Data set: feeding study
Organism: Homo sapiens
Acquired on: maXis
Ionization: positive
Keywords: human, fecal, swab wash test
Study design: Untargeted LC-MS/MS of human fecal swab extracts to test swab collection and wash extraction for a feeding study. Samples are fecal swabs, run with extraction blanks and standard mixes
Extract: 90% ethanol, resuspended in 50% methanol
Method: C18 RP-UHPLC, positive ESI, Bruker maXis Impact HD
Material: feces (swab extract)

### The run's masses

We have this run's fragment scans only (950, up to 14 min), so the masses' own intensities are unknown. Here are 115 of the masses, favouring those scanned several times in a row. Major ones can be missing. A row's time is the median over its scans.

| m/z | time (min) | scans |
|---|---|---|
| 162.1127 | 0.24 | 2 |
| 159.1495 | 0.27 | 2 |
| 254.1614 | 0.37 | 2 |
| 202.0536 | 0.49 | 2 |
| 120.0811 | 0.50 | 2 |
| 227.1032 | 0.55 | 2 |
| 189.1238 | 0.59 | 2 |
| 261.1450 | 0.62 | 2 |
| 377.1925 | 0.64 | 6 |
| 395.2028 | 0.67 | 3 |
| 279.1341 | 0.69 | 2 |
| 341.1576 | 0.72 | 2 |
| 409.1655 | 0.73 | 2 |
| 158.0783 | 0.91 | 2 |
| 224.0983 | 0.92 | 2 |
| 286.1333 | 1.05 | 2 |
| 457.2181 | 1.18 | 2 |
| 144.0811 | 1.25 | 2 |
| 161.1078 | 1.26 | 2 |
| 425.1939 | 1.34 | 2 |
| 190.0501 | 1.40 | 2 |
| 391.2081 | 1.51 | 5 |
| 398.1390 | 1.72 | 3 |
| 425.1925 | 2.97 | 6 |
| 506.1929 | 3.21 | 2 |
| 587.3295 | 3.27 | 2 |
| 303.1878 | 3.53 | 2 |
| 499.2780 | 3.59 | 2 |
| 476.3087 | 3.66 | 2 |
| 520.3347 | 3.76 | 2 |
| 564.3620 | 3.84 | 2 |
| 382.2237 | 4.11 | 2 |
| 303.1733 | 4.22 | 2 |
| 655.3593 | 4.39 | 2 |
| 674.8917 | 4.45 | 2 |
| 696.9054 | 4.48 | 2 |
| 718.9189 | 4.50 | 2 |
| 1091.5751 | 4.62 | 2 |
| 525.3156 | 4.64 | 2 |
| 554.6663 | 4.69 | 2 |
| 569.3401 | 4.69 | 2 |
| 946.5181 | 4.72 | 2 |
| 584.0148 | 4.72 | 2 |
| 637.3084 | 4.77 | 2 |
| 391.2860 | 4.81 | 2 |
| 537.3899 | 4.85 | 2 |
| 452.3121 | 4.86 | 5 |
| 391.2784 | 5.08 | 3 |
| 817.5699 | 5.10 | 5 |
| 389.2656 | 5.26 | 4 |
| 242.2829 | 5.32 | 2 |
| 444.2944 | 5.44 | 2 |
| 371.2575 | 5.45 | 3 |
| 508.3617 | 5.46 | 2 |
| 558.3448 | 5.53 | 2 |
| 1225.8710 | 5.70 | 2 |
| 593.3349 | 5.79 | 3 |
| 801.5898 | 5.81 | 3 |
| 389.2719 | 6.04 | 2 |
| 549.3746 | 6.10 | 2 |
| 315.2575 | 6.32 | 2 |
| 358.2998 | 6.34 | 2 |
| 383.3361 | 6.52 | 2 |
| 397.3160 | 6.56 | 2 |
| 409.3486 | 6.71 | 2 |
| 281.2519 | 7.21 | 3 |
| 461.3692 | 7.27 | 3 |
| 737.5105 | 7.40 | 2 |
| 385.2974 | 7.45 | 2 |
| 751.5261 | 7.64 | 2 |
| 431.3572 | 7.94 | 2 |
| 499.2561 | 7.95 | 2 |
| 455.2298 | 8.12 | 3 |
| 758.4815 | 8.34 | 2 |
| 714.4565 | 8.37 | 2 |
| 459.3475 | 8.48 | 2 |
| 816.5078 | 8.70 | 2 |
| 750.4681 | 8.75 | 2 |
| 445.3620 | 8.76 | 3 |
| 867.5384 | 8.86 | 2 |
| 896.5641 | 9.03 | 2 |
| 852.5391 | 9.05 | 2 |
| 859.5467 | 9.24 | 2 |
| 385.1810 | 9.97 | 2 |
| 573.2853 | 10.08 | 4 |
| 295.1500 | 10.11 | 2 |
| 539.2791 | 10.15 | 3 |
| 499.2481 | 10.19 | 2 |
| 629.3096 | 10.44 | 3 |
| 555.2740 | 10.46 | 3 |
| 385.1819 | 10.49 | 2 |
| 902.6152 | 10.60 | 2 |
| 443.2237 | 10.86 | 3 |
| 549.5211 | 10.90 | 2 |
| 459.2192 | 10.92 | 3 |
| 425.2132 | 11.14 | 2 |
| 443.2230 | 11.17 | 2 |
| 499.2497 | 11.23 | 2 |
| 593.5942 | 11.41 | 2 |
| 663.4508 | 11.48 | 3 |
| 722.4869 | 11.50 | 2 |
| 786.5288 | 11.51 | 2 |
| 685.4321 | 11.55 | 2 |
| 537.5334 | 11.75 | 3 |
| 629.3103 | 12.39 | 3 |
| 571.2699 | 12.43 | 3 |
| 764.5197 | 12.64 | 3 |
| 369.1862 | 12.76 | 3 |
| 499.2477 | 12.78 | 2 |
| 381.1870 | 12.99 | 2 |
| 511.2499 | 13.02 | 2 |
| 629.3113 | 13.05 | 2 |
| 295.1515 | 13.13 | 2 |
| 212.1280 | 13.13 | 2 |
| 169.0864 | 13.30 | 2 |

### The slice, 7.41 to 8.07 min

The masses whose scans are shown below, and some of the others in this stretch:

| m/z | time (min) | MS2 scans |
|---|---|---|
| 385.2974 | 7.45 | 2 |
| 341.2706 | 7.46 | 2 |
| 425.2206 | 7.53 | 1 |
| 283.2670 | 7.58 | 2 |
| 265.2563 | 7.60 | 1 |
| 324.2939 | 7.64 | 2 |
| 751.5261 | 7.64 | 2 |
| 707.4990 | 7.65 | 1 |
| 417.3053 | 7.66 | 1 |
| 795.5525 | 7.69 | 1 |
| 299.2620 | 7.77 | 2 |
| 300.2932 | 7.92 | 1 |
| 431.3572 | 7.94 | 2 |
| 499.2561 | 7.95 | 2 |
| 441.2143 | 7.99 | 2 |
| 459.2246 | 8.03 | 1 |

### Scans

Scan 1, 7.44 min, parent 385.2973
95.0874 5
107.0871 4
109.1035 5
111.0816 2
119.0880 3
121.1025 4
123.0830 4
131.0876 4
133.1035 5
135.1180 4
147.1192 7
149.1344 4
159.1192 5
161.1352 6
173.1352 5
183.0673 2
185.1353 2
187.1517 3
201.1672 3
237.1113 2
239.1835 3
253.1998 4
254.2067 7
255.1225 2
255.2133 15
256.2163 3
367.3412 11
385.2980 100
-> Small ions: 149.1344 C11H17+, 135.1180 C10H15+, 121.1025 C9H13+, 107.0871 C8H11+.

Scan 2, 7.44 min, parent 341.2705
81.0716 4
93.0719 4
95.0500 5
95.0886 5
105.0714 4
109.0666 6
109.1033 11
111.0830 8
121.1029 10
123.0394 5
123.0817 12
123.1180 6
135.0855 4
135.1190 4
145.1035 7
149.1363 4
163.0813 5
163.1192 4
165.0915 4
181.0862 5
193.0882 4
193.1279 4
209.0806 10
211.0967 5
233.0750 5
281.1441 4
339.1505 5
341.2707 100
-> Tentative composition C20H37O4+. This scan alone may not settle the call.

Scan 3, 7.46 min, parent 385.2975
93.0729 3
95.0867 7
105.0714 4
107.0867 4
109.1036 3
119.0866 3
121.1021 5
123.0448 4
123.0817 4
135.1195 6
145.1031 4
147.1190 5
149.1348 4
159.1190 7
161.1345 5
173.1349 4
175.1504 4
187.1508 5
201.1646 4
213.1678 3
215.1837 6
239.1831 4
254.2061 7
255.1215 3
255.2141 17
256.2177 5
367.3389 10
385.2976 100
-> Small ions: 121.1021 C9H13+, 119.0866 C9H11+, 107.0867 C8H11+, 95.0867 C7H11+.

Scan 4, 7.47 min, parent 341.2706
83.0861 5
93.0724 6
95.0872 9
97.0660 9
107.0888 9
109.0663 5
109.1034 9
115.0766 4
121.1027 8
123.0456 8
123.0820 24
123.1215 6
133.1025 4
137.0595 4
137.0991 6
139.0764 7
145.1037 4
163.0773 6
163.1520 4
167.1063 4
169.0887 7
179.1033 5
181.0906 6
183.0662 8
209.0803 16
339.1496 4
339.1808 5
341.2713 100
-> Tentative composition C20H37O4+. This scan alone may not settle the call.

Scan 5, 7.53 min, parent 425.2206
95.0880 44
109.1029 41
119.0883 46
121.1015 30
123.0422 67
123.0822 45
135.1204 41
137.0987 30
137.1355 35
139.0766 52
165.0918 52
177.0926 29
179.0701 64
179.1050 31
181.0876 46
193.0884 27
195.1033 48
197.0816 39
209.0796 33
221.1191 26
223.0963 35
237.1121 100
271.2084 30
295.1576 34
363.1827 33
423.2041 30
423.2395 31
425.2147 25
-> Small ions: 121.1015 C9H13+, 109.1029 C8H13+.

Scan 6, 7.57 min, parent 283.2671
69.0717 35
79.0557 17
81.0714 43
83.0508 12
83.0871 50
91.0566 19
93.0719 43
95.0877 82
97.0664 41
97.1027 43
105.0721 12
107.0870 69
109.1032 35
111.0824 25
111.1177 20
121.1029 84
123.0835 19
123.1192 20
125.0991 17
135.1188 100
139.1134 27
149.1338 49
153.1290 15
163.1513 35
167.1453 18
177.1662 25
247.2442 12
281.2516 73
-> Tentative composition C18H35O2+. Much of the strong signal is not assigned to this ion.

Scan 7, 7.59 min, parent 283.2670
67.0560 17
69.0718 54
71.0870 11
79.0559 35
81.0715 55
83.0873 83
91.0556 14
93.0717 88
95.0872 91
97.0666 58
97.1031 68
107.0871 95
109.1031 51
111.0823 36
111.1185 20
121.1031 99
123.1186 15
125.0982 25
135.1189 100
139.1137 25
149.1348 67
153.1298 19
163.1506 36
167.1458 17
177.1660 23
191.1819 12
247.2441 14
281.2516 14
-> Small ions: 139.1137 C9H15O+, 123.1186 C9H15+, 111.1185 C8H15+, 111.0823 C7H11O+, 95.0872 C7H11+, 83.0873 C6H11+, 81.0715 C6H9+, 79.0559 C6H7+, 71.0870 C5H11+.

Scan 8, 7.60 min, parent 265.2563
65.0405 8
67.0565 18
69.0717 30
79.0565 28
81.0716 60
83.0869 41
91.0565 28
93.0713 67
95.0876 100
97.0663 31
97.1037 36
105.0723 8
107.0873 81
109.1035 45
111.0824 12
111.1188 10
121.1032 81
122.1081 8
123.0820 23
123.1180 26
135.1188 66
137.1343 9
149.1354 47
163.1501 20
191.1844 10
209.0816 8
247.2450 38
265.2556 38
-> Neutral losses: H2O to 247.2450. Small ions: 163.1501 C12H19+, 137.1343 C10H17+, 123.1180 C9H15+, 107.0873 C8H11+, 97.0663 C6H9O+, 93.0713 C7H9+, 83.0869 C6H11+, 81.0716 C6H9+.

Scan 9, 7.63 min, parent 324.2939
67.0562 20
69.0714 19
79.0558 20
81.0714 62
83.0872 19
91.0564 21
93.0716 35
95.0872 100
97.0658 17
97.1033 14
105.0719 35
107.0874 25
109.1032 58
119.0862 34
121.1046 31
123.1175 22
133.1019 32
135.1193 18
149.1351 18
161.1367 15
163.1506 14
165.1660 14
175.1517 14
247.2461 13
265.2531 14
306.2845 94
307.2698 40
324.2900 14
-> Tentative composition C20H38NO2+.

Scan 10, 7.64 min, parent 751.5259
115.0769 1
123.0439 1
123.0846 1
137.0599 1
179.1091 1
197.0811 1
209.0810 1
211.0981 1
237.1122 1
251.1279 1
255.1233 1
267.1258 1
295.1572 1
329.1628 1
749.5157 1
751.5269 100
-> Tentative composition C37H76NaO13+. This ion alone may not settle the call. (p = 0.61).
Peak formulas, by exact mass: 115.0769 C6H11O2+ | 123.0439 C7H7O2+ | 197.0811 C10H13O4+ | 211.0981 C11H15O4+ | 267.1258 C14H19O5+ | 295.1572 C16H23O5+ | 329.1628 C16H25O7+ | 751.5269 C37H76NaO13+ precursor

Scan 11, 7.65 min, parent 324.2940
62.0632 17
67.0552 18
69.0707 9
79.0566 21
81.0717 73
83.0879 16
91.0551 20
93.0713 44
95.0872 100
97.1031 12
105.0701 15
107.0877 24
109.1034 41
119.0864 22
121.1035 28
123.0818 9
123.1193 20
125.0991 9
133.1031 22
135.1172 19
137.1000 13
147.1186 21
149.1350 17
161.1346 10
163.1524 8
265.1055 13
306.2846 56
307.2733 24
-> Tentative composition C20H38NO2+.

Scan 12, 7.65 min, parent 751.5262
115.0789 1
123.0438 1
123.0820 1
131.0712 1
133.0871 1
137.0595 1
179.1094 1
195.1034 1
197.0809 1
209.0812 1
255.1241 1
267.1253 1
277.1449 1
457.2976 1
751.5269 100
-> Tentative composition C37H76NaO13+. This ion alone may not settle the call. (p = 0.63).
Peak formulas, by exact mass: 123.0438 C7H7O2+ | 131.0712 C6H11O3+ | 133.0871 C6H13O3+ | 195.1034 C11H15O3+ | 209.0812 C11H13O4+ | 255.1241 C13H19O5+ | 267.1253 C14H19O5+ | 277.1449 C16H21O4+ | 751.5269 C37H76NaO13+ precursor

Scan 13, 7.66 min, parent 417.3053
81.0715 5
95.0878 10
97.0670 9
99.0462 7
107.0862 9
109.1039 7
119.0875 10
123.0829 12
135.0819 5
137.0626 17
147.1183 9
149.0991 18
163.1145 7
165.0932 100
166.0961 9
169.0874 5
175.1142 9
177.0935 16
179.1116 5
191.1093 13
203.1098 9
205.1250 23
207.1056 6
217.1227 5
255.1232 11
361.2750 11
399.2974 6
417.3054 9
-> Small ions: 147.1183 C11H15+, 135.0819 C9H11O+, 107.0862 C8H11+, 81.0715 C6H9+.

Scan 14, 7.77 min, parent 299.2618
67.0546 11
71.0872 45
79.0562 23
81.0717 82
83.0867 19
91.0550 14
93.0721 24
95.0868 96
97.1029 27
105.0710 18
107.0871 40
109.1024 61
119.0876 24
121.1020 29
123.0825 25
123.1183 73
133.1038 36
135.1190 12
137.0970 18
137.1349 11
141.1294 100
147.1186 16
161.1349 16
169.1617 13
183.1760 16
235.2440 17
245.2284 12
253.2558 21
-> Ion formula C18H35O3+; adduct and structure open. (p = 1.00). Likely class: Fatty Acyls.
Peak formulas, by exact mass: 67.0546 C5H7+ | 71.0872 C5H11+ | 83.0867 C6H11+ | 91.0550 C7H7+ | 95.0868 C7H11+ | 97.1029 C7H13+ | 105.0710 C8H9+ | 107.0871 C8H11+ | 109.1024 C8H13+ | 121.1020 C9H13+ | 123.1183 C9H15+ | 137.0970 C9H13O+ | 147.1186 C11H15+ | 183.1760 C12H23O+ | 235.2440 C17H31+ | 245.2284 C18H29+ | 253.2558 C17H33O+

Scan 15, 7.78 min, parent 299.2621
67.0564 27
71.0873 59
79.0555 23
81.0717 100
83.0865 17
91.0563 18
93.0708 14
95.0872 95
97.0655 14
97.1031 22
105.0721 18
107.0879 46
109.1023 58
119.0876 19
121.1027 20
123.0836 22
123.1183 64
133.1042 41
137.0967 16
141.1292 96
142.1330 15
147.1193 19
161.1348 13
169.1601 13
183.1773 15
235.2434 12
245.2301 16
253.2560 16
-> Neutral losses: CH2O2 to 253.2560, 3 H2O to 245.2301. Small ions: 141.1292 C9H17O+, 123.1183 C9H15+, 95.0872 C7H11+, 93.0708 C7H9+, 83.0865 C6H11+, 79.0555 C6H7+.

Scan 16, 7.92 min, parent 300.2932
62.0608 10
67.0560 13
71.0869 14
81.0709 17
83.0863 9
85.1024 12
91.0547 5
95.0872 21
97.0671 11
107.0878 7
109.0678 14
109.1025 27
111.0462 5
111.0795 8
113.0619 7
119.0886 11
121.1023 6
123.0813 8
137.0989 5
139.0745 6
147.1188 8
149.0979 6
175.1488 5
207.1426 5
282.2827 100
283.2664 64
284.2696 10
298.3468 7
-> [M+H]+ of C18H37NO2; a weak lead is Palmitoylethanolamide, CCCCCCCCCCCCCCCC(=O)NCCO or something close to it. This scan alone may not settle the call. (p = 0.60).
Peak formulas, by exact mass: 62.0608 C2H8NO+ | 71.0869 C5H11+ | 81.0709 C6H9+ | 83.0863 C6H11+ | 85.1024 C6H13+ | 91.0547 C7H7+ | 95.0872 C7H11+ | 109.1025 C8H13+ | 111.0795 C7H11O+ | 121.1023 C9H13+ | 282.2827 C18H36NO+ | 283.2664 C18H35O2+
Structure candidates for C18H37NO2 [M+H]+, most likely first: Palmitoylethanolamide, CCCCCCCCCCCCCCCC(=O)NCCO, p=28% | none of these, p=72%

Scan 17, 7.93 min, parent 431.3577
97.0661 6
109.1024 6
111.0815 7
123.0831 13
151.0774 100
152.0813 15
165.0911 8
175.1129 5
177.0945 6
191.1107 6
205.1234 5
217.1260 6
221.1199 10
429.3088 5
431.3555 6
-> Tentative composition C28H47O3+. Much of the strong signal is not assigned to this ion.

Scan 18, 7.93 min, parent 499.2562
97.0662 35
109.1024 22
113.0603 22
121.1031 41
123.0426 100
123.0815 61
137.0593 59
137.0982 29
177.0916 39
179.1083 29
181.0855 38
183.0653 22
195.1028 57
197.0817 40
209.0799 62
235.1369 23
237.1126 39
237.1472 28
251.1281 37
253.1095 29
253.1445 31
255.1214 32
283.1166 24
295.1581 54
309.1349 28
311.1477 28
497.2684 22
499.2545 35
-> Small ions: 109.1024 C8H13+, 97.0662 C6H9O+.

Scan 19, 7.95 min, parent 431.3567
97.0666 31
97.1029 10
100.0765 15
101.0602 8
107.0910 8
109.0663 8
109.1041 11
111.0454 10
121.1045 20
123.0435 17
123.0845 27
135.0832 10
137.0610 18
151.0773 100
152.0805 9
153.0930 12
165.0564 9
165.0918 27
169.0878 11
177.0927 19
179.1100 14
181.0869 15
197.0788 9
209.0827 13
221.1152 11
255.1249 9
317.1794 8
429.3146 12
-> Tentative composition C28H47O3+. This scan alone may not settle the call. (p = 0.85).
Peak formulas, by exact mass: 97.0666 C6H9O+ | 97.1029 C7H13+ | 101.0602 C5H9O2+ | 109.0663 C7H9O+ | 111.0454 C6H7O2+ | 123.0435 C7H7O2+ | 151.0773 C9H11O2+ | 165.0564 C9H9O3+ | 165.0918 C10H13O2+ | 169.0878 C9H13O3+ | 177.0927 C11H13O2+ | 181.0869 C10H13O3+

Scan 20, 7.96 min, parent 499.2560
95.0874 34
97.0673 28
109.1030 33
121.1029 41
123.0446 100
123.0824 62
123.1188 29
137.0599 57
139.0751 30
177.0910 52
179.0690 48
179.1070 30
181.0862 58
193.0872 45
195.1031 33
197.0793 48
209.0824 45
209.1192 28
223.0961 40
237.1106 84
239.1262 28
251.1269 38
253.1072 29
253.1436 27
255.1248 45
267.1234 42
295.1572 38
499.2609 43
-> Tentative composition C23H40NaO10+. (p = 0.56).
Peak formulas, by exact mass: 109.1030 C8H13+ | 121.1029 C9H13+ | 123.0446 C7H7O2+ | 139.0751 C8H11O2+ | 177.0910 C11H13O2+ | 179.0690 C8H12NaO3+ | 179.1070 C11H15O2+ | 181.0862 C10H13O3+ | 193.0872 C11H13O3+ | 195.1031 C11H15O3+ | 197.0793 C8H14NaO4+ | 209.0824 C11H13O4+ | 209.1192 C12H17O3+ | 237.1106 C11H18NaO4+ | 239.1262 C11H20NaO4+ | 255.1248 C13H19O5+ | 295.1572 C16H23O5+

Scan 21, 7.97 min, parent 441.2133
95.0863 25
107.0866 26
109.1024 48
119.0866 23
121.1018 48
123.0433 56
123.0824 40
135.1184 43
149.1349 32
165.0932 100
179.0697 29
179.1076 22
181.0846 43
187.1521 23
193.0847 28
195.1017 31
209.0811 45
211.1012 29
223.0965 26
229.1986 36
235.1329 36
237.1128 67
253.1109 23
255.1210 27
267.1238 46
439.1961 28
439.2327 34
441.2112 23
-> Ion C20H34NaO9+, likely [M+Na]+ of C20H34O9; structure open. This scan alone may not settle the call. (p = 0.72).
Peak formulas, by exact mass: 95.0863 C7H11+ | 107.0866 C8H11+ | 109.1024 C8H13+ | 119.0866 C9H11+ | 121.1018 C9H13+ | 135.1184 C10H15+ | 179.1076 C11H15O2+ | 181.0846 C8H14NaO3+ | 193.0847 C9H14NaO3+ | 195.1017 C11H15O3+ | 237.1128 C13H17O4+ | 255.1210 C11H20NaO5+ | 267.1238 C14H19O5+ | 441.2112 C20H34NaO9+ precursor

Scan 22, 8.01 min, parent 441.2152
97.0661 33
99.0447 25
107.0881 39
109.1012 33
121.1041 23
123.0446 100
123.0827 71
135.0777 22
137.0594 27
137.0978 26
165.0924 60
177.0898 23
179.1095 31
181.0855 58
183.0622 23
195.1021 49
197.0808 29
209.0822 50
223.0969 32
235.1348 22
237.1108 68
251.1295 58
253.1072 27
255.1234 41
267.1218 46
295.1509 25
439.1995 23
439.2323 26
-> Small ions: 137.0978 C9H13O+, 97.0661 C6H9O+.

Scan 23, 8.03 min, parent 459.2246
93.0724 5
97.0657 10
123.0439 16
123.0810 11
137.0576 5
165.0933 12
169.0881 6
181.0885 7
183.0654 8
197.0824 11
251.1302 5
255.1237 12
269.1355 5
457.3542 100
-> Tentative composition C20H36NaO10+. This ion alone may not settle the call. Much of the strong signal is not assigned to this ion.

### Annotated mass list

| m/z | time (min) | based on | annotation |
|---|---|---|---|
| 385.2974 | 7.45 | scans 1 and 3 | unlabelled |
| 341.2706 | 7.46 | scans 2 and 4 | tentatively C20H37O4+ |
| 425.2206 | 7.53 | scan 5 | unlabelled |
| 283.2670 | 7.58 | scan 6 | tentatively C18H35O2+ (the spectrum may be mixed) |
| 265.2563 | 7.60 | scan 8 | unlabelled |
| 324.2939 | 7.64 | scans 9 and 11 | tentatively C20H38NO2+ |
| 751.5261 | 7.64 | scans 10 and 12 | tentatively C37H76NaO13+ |
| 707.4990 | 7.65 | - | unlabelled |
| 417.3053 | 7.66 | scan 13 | unlabelled |
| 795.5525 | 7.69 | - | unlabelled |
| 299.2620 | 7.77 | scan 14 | C18H35O3+ |
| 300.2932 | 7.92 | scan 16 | tentatively Palmitoylethanolamide or an isomer, C18H37NO2 [M+H]+ |
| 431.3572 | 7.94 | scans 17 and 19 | tentatively C28H47O3+ (the spectrum may be mixed) |
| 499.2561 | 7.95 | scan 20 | tentatively C23H40NaO10+ |
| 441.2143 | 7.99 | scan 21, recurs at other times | probably C20H34O9 [M+Na]+ (perhaps background, or a peak's tail) |
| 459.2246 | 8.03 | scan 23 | tentatively C20H36NaO10+ (the spectrum may be mixed) |